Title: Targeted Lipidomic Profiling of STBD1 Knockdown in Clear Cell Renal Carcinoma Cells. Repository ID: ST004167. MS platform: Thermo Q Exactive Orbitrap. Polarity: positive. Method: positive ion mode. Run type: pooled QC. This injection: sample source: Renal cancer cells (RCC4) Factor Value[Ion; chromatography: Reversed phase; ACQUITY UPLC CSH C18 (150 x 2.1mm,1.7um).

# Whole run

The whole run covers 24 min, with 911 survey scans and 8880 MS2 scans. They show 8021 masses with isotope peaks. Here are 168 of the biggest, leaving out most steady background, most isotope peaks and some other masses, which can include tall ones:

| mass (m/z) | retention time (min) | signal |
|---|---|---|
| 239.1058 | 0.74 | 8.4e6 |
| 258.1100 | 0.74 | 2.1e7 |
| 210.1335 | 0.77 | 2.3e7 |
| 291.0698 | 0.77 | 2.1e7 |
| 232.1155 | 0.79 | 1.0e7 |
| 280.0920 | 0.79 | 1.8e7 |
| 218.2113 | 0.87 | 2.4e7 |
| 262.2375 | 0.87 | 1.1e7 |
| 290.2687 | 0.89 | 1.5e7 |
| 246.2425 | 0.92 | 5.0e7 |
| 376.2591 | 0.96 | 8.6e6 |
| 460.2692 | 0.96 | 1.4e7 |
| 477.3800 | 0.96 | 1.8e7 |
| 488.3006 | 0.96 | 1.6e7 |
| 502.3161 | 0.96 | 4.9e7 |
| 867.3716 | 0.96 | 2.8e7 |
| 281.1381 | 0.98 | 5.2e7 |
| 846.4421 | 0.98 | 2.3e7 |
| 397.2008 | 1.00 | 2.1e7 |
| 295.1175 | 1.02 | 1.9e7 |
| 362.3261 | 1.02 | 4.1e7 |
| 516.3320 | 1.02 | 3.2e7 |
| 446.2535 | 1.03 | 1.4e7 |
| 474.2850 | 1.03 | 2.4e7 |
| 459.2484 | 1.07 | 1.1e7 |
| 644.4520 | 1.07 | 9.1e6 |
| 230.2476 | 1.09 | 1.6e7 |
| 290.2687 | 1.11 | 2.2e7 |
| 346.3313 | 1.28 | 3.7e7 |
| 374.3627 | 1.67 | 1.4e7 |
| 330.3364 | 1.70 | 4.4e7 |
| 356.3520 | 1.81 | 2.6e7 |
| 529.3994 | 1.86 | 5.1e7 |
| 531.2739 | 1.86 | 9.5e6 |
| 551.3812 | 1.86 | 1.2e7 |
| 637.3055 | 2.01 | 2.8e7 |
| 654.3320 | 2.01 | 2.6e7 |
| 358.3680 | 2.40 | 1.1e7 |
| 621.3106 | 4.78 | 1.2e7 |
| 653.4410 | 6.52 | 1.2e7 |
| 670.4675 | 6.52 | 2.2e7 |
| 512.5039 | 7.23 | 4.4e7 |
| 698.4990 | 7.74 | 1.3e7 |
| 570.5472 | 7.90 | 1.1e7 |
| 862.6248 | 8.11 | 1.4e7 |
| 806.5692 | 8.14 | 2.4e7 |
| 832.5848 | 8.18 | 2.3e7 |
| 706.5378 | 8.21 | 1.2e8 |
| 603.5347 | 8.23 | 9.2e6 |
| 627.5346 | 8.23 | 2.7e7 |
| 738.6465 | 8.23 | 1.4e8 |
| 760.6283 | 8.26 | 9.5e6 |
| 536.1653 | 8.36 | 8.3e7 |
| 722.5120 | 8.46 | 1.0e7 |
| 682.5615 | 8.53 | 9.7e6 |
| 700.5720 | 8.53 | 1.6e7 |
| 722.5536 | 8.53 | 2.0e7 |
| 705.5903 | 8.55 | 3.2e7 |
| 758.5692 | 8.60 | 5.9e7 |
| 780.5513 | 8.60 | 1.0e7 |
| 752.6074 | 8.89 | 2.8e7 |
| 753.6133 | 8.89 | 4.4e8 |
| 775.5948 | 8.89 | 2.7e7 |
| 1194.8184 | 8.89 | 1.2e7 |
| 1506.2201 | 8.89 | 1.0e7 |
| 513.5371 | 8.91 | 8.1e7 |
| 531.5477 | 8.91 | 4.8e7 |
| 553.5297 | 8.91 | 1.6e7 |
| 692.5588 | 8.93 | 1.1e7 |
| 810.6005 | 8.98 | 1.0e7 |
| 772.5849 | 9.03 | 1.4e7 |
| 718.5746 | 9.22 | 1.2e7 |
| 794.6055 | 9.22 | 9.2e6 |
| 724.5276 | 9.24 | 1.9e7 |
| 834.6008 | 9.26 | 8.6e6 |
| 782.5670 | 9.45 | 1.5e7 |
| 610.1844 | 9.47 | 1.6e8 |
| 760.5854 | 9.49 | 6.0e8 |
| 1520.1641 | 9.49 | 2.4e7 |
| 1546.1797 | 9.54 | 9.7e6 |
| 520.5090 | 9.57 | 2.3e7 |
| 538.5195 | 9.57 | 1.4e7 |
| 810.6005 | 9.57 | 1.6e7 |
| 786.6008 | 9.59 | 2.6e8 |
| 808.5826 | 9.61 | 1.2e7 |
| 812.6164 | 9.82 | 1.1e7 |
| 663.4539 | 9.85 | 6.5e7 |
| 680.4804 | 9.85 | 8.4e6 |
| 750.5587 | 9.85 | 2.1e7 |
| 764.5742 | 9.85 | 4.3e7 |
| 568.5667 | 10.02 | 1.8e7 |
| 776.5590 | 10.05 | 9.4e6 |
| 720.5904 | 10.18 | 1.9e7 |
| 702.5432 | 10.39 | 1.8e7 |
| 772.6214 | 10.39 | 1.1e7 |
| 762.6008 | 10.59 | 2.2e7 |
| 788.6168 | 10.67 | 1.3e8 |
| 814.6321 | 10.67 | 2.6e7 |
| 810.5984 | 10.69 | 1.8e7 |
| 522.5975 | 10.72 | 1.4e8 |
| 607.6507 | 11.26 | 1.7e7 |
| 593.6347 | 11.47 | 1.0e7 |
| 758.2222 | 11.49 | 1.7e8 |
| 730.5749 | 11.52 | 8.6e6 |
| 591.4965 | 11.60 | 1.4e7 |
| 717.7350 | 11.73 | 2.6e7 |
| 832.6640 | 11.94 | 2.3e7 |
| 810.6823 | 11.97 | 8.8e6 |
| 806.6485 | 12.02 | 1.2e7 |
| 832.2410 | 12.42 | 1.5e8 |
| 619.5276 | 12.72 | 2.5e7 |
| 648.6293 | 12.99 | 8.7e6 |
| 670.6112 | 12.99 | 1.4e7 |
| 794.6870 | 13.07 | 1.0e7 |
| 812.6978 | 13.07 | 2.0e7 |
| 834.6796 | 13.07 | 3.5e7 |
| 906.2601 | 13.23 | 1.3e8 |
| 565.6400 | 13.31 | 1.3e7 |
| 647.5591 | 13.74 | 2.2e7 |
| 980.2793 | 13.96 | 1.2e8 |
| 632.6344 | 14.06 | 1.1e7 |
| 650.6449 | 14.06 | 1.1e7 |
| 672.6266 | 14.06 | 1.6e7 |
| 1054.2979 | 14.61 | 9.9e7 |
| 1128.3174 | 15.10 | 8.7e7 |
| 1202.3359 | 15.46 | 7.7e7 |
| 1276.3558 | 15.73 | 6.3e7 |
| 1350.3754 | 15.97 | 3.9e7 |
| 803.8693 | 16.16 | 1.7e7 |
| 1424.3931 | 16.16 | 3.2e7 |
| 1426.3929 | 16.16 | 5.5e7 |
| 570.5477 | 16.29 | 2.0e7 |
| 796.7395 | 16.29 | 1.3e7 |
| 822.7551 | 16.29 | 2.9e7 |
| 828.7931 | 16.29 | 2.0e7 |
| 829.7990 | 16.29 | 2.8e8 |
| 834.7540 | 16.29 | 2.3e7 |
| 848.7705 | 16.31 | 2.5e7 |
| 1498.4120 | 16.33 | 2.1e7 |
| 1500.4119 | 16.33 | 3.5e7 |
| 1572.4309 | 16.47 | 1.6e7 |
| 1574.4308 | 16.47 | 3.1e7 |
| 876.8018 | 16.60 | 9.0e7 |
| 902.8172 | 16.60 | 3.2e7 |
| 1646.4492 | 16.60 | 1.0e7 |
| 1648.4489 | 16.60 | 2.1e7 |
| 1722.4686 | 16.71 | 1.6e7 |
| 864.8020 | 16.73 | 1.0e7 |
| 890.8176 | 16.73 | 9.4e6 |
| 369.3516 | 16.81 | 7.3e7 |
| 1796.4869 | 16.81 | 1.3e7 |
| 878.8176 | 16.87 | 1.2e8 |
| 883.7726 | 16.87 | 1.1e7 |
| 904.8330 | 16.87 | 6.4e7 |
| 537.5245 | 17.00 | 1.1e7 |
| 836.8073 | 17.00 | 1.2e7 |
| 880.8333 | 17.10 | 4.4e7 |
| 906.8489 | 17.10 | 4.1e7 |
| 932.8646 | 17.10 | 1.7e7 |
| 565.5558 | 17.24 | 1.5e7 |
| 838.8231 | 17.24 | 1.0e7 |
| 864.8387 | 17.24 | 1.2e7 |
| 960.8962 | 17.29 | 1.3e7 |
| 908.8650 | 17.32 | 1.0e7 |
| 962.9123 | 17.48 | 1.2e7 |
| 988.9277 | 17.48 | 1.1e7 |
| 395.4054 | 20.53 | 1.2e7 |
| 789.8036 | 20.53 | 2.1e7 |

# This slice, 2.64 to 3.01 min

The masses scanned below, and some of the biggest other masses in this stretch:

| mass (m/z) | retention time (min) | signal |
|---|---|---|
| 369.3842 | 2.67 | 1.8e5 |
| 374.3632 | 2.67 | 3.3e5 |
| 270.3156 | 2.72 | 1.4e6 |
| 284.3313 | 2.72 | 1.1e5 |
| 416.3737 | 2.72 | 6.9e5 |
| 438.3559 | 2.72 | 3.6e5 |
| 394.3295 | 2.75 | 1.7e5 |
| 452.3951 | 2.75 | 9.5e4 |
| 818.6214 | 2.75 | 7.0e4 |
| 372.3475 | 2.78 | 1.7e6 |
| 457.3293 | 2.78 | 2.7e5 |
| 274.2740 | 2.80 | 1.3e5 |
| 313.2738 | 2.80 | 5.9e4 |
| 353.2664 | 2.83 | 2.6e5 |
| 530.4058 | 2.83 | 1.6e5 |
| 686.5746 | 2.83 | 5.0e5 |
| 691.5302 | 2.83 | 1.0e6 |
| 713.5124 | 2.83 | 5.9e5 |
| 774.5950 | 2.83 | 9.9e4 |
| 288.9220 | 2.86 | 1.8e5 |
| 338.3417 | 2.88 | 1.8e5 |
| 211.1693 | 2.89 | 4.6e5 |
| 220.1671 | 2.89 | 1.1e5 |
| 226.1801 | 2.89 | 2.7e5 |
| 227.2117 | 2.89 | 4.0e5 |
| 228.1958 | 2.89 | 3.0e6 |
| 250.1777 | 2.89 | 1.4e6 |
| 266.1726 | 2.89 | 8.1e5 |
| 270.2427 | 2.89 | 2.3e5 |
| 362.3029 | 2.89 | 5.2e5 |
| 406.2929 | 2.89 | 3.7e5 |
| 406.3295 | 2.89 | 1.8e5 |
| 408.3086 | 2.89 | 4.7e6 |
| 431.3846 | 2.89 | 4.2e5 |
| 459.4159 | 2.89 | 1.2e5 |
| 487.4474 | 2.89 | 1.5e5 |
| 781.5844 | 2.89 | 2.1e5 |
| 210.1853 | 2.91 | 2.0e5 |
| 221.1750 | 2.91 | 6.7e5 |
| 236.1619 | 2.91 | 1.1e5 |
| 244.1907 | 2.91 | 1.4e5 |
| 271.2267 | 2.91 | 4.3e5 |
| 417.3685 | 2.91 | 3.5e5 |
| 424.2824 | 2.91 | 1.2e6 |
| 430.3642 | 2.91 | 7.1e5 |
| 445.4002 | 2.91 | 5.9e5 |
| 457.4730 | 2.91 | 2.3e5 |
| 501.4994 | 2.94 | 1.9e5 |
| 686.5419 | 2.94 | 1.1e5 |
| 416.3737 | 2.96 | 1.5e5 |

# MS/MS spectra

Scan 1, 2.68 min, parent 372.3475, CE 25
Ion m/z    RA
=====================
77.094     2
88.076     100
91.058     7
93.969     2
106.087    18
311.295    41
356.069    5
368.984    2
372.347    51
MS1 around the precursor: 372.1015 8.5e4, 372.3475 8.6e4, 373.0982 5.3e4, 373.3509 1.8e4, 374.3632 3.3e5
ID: Likely formula C22H45NO3 ([M+H]+, ion C22H46NO3+).
Fragment ions:
  m/z 372.347 C22H46NO3+ (precursor)
  m/z 106.087 C4H12NO2+
  m/z 88.076 C4H10NO+
Structure candidates for C22H45NO3 [M+H]+, most likely first:
  N,N-bis(2-hydroxyethyl)octadecanamide, CCCCCCCCCCCCCCCCCC(=O)N(CCO)CCO (28%)
  2-(2-hydroxyethylamino)ethyl octadecanoate, CCCCCCCCCCCCCCCCCC(=O)OCCNCCO (24%)
  none of these (48%)

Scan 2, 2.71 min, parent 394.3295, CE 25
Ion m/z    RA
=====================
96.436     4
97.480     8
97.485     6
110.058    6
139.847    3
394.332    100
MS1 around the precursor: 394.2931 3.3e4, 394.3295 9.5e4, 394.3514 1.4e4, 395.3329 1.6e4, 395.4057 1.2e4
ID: Appears at about the same time as scan 1, and together they fit one molecule, C22H45NO3, as [M+H]+ there and [M+Na]+ here. The ion is then C22H45NNaO3+.

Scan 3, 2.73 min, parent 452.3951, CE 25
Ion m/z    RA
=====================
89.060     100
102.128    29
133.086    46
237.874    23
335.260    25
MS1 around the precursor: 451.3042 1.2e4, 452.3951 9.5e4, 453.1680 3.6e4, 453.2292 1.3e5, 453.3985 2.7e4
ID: Ion formula probably C24H54NO6+. A better scan would help confirm this.

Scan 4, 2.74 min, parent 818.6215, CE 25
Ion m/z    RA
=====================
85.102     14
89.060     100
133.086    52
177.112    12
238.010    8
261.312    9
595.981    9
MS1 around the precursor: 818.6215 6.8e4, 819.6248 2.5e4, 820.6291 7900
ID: Likely formula C41H84O14 ([M+NH4]+, ion C41H88NO14+).
Fragment ions:
  m/z 177.112 C8H17O4+
  m/z 133.086 C6H13O3+
  m/z 89.060 C4H9O2+
  m/z 85.102 C6H13+
Structure candidates for C41H84O14 [M+NH4]+, most likely first:
  CCCCCCCCCCCCCCCOCCOCCOCCOCCOCCOCCOCCOCCOCCOCCOCCOCCOCCO (50%)
  none of these (50%)

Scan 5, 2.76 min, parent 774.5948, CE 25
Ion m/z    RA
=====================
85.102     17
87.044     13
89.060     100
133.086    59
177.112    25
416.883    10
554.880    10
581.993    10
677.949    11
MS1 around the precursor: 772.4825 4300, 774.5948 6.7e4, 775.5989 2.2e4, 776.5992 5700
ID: Likely formula C39H80O13 ([M+NH4]+, ion C39H84NO13+).
Fragment ions:
  m/z 177.112 C8H17O4+
  m/z 133.086 C6H13O3+
  m/z 89.060 C4H9O2+
  m/z 87.044 C4H7O2+
  m/z 85.102 C6H13+
Structure candidates for C39H80O13 [M+NH4]+, most likely first:
  CCCCCCCCCCCCCCCOCCOCCOCCOCCOCCOCCOCCOCCOCCOCCOCCOCCO (49%)
  none of these (51%)

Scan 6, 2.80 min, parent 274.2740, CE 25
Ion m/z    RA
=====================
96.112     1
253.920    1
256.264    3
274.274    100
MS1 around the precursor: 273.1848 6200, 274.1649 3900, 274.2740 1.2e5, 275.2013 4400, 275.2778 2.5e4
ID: Ion formula probably C16H36NO2+.

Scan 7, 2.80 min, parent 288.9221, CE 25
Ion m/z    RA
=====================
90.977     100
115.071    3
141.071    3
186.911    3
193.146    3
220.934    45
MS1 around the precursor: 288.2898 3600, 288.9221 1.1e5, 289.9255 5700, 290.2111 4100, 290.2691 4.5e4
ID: Reads as inorganic or metal-containing ion.

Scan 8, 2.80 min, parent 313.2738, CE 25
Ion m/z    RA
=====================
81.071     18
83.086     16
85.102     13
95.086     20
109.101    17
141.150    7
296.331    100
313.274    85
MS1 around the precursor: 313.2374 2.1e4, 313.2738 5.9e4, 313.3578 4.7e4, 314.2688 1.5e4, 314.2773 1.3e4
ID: Ion formula probably C19H37O3+. The spectrum may be mixed.

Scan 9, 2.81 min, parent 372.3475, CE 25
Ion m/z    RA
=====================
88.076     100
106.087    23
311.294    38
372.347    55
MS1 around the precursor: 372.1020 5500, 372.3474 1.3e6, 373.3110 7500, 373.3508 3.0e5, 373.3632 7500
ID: Likely formula C22H45NO3 ([M+H]+, ion C22H46NO3+). Likely class: Fatty Acyls.
Fragment ions:
  m/z 372.347 C22H46NO3+ (precursor)
  m/z 106.087 C4H12NO2+
  m/z 88.076 C4H10NO+
Structure candidates for C22H45NO3 [M+H]+, most likely first:
  N,N-bis(2-hydroxyethyl)octadecanamide, CCCCCCCCCCCCCCCCCC(=O)N(CCO)CCO (28%)
  2-(2-hydroxyethylamino)ethyl octadecanoate, CCCCCCCCCCCCCCCCCC(=O)OCCNCCO (24%)
  none of these (48%)

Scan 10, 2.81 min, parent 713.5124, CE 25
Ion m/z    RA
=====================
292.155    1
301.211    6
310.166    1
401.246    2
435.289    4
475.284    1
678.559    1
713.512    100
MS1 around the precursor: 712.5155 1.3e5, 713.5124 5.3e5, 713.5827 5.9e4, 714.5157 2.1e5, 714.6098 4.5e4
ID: Tentative formulas, best first: C37H76N2NaO5P2+, score 0.09.

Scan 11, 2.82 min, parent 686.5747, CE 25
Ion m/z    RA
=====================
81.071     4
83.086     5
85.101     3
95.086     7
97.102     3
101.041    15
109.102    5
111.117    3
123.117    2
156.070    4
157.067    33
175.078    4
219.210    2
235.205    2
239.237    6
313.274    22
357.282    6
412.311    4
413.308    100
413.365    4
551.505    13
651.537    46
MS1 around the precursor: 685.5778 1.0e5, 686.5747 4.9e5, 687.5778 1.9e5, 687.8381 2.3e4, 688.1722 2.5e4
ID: Lipid: DG 16:0_24:6 (C43H72O5, [M+NH4]+).
Fragment ions:
  m/z 651.537 C43H71O4+ (loss of H2O + NH3)
  m/z 551.505 C35H67O4+
  m/z 413.365 C25H49O4+
  m/z 413.308 C27H41O3+
  m/z 239.237 C16H31O+
  m/z 109.102 C8H13+
  m/z 95.086 C7H11+
  m/z 83.086 C6H11+
  m/z 81.071 C6H9+

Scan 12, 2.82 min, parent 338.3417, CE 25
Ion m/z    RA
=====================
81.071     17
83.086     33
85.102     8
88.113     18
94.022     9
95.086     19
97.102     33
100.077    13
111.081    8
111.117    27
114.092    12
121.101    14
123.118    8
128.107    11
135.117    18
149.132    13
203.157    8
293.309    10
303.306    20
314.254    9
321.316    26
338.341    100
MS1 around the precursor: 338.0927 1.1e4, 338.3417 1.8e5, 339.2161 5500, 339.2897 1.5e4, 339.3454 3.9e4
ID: Neutral losses: NH3 to 321.316, H2O + NH3 to 303.306. Tentative formulas, best first: C22H44NO+, score 0.91. If right, neutral C22H43NO, [M+H]+. If C22H44NO+: assigned ions: 321.316 C22H41O+, 303.306 C22H39+, 149.132 C11H17+, 135.117 C10H15+, 128.107 C7H14NO+, 123.118 C9H15+, 121.101 C9H13+, 114.092 C6H12NO+, 111.117 C8H15+, 111.081 C7H11O+, 100.077 C5H10NO+, 97.102 C7H13+, 95.086 C7H11+, 88.113 C5H14N+, 85.102 C6H13+, 83.086 C6H11+, 81.071 C6H9+.

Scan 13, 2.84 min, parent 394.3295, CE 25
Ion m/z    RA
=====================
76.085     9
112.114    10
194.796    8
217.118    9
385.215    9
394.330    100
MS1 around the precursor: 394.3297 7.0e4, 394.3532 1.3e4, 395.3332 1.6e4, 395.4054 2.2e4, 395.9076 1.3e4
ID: Appears at about the same time as scan 1, and the two masses fit one molecule, C22H45NO3, as [M+H]+ there and [M+Na]+ here. So this ion is probably C22H45NNaO3+.

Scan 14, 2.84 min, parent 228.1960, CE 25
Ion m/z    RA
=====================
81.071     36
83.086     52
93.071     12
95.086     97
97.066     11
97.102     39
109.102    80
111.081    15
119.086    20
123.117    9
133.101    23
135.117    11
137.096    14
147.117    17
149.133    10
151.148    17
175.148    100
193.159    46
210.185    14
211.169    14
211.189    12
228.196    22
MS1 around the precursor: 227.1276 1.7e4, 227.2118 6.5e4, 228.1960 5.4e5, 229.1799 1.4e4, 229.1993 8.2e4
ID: Composition C13H26NO2+; not identified further.
Fragment ions:
  m/z 228.196 C13H26NO2+ (precursor)
  m/z 210.185 C13H24NO+ (loss of H2O)
  m/z 193.159 C13H21O+ (loss of H2O + NH3)
  m/z 175.148 C13H19+ (loss of 2 H2O + NH3)
  m/z 151.148 C11H19+ (loss of C2H7NO2)
  m/z 149.133 C11H17+
  m/z 147.117 C11H15+
  m/z 135.117 C10H15+
  m/z 133.101 C10H13+
  m/z 123.117 C9H15+
  m/z 119.086 C9H11+
  m/z 111.081 C7H11O+
  m/z 109.102 C8H13+
  m/z 97.102 C7H13+
  m/z 97.066 C6H9O+
  m/z 95.086 C7H11+
  m/z 93.071 C7H9+
  m/z 83.086 C6H11+
  m/z 81.071 C6H9+

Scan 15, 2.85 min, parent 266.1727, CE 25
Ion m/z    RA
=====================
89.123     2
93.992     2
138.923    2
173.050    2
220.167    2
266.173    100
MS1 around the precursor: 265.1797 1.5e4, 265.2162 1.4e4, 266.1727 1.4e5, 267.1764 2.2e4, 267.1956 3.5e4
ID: Composition C13H25NNaO3+; not identified further. This ion alone may not settle the call.

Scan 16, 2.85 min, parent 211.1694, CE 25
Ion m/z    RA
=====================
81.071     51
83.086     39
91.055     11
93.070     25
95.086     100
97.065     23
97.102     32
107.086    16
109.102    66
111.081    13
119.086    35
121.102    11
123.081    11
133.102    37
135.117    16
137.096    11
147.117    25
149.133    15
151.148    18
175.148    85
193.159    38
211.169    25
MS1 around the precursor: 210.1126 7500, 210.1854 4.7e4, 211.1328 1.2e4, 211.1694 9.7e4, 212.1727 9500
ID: Elutes with scan 14, and together they fit one molecule, C13H25NO2, as [M+H]+ there and [M+H-NH3]+ here. That would make the ion C13H23O2+.
Fragment ions:
  m/z 211.169 C13H23O2+ (precursor)
  m/z 193.159 C13H21O+ (loss of H2O)
  m/z 175.148 C13H19+ (loss of 2 H2O)
  m/z 151.148 C11H19+ (loss of C2H4O2)
  m/z 149.133 C11H17+ (loss of C2H6O2)
  m/z 147.117 C11H15+
  m/z 137.096 C9H13O+ (loss of C4H10O)
  m/z 135.117 C10H15+ (loss of C3H8O2)
  m/z 133.102 C10H13+
  m/z 123.081 C8H11O+ (loss of C5H12O)
  m/z 121.102 C9H13+ (loss of C4H10O2)
  m/z 111.081 C7H11O+
  m/z 109.102 C8H13+
  m/z 107.086 C8H11+
  m/z 97.102 C7H13+
  m/z 97.065 C6H9O+
  m/z 95.086 C7H11+
  m/z 93.070 C7H9+
  m/z 91.055 C7H7+
  m/z 83.086 C6H11+
  m/z 81.071 C6H9+

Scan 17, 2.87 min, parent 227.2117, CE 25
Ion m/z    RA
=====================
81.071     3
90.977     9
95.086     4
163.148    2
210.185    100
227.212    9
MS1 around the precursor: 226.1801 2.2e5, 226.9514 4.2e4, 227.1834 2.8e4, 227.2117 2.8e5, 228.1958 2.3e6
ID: Ion formula probably C13H27N2O+.
Fragment ions:
  m/z 227.212 C13H27N2O+ (precursor)
  m/z 210.185 C13H24NO+ (loss of NH3)

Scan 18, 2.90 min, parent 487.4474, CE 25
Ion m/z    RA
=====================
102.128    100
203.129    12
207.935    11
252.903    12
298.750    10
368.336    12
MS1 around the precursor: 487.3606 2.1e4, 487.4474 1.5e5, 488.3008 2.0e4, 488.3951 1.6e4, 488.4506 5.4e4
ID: By mass alone: 102.128 C6H16N+. Tentative formulas, best first: C28H59N2O4+, score 0.40.

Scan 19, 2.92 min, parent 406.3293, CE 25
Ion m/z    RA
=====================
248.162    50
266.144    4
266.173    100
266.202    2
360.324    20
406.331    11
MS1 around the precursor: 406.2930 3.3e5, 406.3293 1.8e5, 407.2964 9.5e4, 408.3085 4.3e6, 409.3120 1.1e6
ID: Ion formula probably C23H45NNaO3+. The spectrum may be mixed.

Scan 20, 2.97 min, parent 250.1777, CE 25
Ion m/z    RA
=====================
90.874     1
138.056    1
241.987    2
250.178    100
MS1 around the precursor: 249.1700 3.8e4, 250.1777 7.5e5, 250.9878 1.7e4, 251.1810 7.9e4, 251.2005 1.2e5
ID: Comes out with scan 14, and together they fit one molecule, C13H25NO2, as [M+H]+ there and [M+Na]+ here. That would make the ion C13H25NNaO2+.

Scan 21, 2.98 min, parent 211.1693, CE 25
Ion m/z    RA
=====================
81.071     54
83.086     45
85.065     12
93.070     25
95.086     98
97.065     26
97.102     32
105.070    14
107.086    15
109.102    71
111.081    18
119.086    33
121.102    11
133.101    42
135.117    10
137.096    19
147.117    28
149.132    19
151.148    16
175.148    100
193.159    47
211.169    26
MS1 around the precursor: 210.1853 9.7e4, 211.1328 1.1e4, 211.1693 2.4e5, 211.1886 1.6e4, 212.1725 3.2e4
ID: Comes out with scan 14, and the two masses fit one molecule, C13H25NO2, as [M+H]+ there and [M+H-NH3]+ here. So this ion is probably C13H23O2+.
Fragment ions:
  m/z 211.169 C13H23O2+ (precursor)
  m/z 193.159 C13H21O+ (loss of H2O)
  m/z 175.148 C13H19+ (loss of 2 H2O)
  m/z 151.148 C11H19+ (loss of C2H4O2)
  m/z 149.132 C11H17+ (loss of C2H6O2)
  m/z 147.117 C11H15+
  m/z 137.096 C9H13O+ (loss of C4H10O)
  m/z 135.117 C10H15+ (loss of C3H8O2)
  m/z 133.101 C10H13+
  m/z 121.102 C9H13+ (loss of C4H10O2)
  m/z 111.081 C7H11O+
  m/z 109.102 C8H13+
  m/z 107.086 C8H11+
  m/z 105.070 C8H9+
  m/z 97.102 C7H13+
  m/z 97.065 C6H9O+
  m/z 95.086 C7H11+
  m/z 93.070 C7H9+
  m/z 85.065 C5H9O+
  m/z 83.086 C6H11+
  m/z 81.071 C6H9+

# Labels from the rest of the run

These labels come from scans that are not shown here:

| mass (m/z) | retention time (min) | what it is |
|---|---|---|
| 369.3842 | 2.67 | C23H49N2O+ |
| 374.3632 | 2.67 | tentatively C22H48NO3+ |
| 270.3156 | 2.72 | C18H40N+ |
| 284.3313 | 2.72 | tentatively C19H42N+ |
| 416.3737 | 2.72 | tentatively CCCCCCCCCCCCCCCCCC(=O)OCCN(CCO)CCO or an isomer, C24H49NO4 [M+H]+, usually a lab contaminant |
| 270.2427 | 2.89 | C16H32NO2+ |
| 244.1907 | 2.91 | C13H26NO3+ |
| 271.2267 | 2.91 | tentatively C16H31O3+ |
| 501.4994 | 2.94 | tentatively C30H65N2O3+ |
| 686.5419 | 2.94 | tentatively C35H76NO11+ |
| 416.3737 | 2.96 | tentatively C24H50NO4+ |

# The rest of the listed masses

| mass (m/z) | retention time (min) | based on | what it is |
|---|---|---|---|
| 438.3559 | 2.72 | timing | probably [M+Na]+ of the molecule that gives 416.3737 (tentatively CCCCCCCCCCCCCCCCCC(=O)OCCN(CCO)CCO or an isomer), usually a lab contaminant |
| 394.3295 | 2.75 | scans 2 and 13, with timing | probably [M+Na]+ of the molecule that gives 372.3475 (C22H45NO3) |
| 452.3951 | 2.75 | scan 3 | tentatively C24H54NO6+ |
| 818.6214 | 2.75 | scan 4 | probably C41H84O14 [M+NH4]+ |
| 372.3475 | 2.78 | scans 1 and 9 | probably C22H45NO3 [M+H]+ |
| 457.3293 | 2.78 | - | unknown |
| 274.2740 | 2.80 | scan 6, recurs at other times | tentatively C16H36NO2+ (perhaps background, or a peak's tail) |
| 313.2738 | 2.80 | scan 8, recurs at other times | tentatively C19H37O3+ (the spectrum may be mixed) (perhaps background, or a peak's tail) |
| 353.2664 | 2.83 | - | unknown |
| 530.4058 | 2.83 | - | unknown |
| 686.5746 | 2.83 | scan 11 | DG 16:0_24:6, C43H72O5 [M+NH4]+ |
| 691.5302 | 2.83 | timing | probably [M+Na]+ of the molecule that gives 686.5746 (DG 16:0_24:6) |
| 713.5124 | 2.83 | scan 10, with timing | probably [M+2Na-H]+ of the molecule that gives 686.5746 (DG 16:0_24:6) |
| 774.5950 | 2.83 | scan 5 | probably C39H80O13 [M+NH4]+ |
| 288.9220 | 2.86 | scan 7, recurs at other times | probably an inorganic or metal-containing ion (perhaps background, or a peak's tail) |
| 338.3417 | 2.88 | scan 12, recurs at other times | unknown (perhaps background, or a peak's tail) |
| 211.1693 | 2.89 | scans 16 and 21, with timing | probably [M+H-NH3]+ of the molecule that gives 228.1958 (C13H25NO2) |
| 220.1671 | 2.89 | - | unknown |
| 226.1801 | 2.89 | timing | probably [M+H-H2O]+ of the molecule that gives 244.1907 (C13H25NO3) |
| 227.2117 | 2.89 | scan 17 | tentatively C13H27N2O+ |
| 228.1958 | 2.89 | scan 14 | C13H26NO2+, which with 250.1777, 210.1853 and 211.1693 fits [M+H]+ of C13H25NO2 |
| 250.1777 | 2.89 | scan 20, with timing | probably [M+Na]+ of the molecule that gives 228.1958 (C13H25NO2) |
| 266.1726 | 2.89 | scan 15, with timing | probably [M+Na]+ of the molecule that gives 244.1907 (C13H25NO3) |
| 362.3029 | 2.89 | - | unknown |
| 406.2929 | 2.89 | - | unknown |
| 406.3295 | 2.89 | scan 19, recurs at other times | tentatively C23H45NNaO3+ (the spectrum may be mixed) (perhaps background, or a peak's tail) |
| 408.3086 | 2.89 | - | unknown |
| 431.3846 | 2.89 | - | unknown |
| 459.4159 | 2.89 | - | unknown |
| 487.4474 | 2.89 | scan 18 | unknown |
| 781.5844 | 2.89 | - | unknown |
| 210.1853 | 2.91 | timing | probably [M+H-H2O]+ of the molecule that gives 228.1958 (C13H25NO2) |
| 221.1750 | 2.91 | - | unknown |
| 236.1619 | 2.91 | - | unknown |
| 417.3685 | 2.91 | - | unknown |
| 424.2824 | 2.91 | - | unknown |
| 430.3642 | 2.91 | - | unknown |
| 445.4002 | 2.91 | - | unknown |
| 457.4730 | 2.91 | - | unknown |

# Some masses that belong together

- At 2.72 min, 2 masses probably come from one molecule, tentatively CCCCCCCCCCCCCCCCCC(=O)OCCN(CCO)CCO or an isomer (C24H49NO4), usually a lab contaminant: 416.3737 [M+H]+ and 438.3559 [M+Na]+.
- At 2.78 min, 2 masses probably come from one molecule, C22H45NO3: 372.3475 [M+H]+ and 394.3295 [M+Na]+.
- At 2.83 min, 3 masses probably come from one molecule, DG 16:0_24:6 (C43H72O5): 686.5746 [M+NH4]+, 691.5302 [M+Na]+ and 713.5124 [M+2Na-H]+.
- At 2.89 min, 4 masses probably come from one molecule, C13H25NO2: 228.1958 [M+H]+, 250.1777 [M+Na]+, 210.1853 [M+H-H2O]+ and 211.1693 [M+H-NH3]+.
- At 2.91 min, 3 masses probably come from one molecule, C13H25NO3: 244.1907 [M+H]+, 266.1726 [M+Na]+ and 226.1801 [M+H-H2O]+.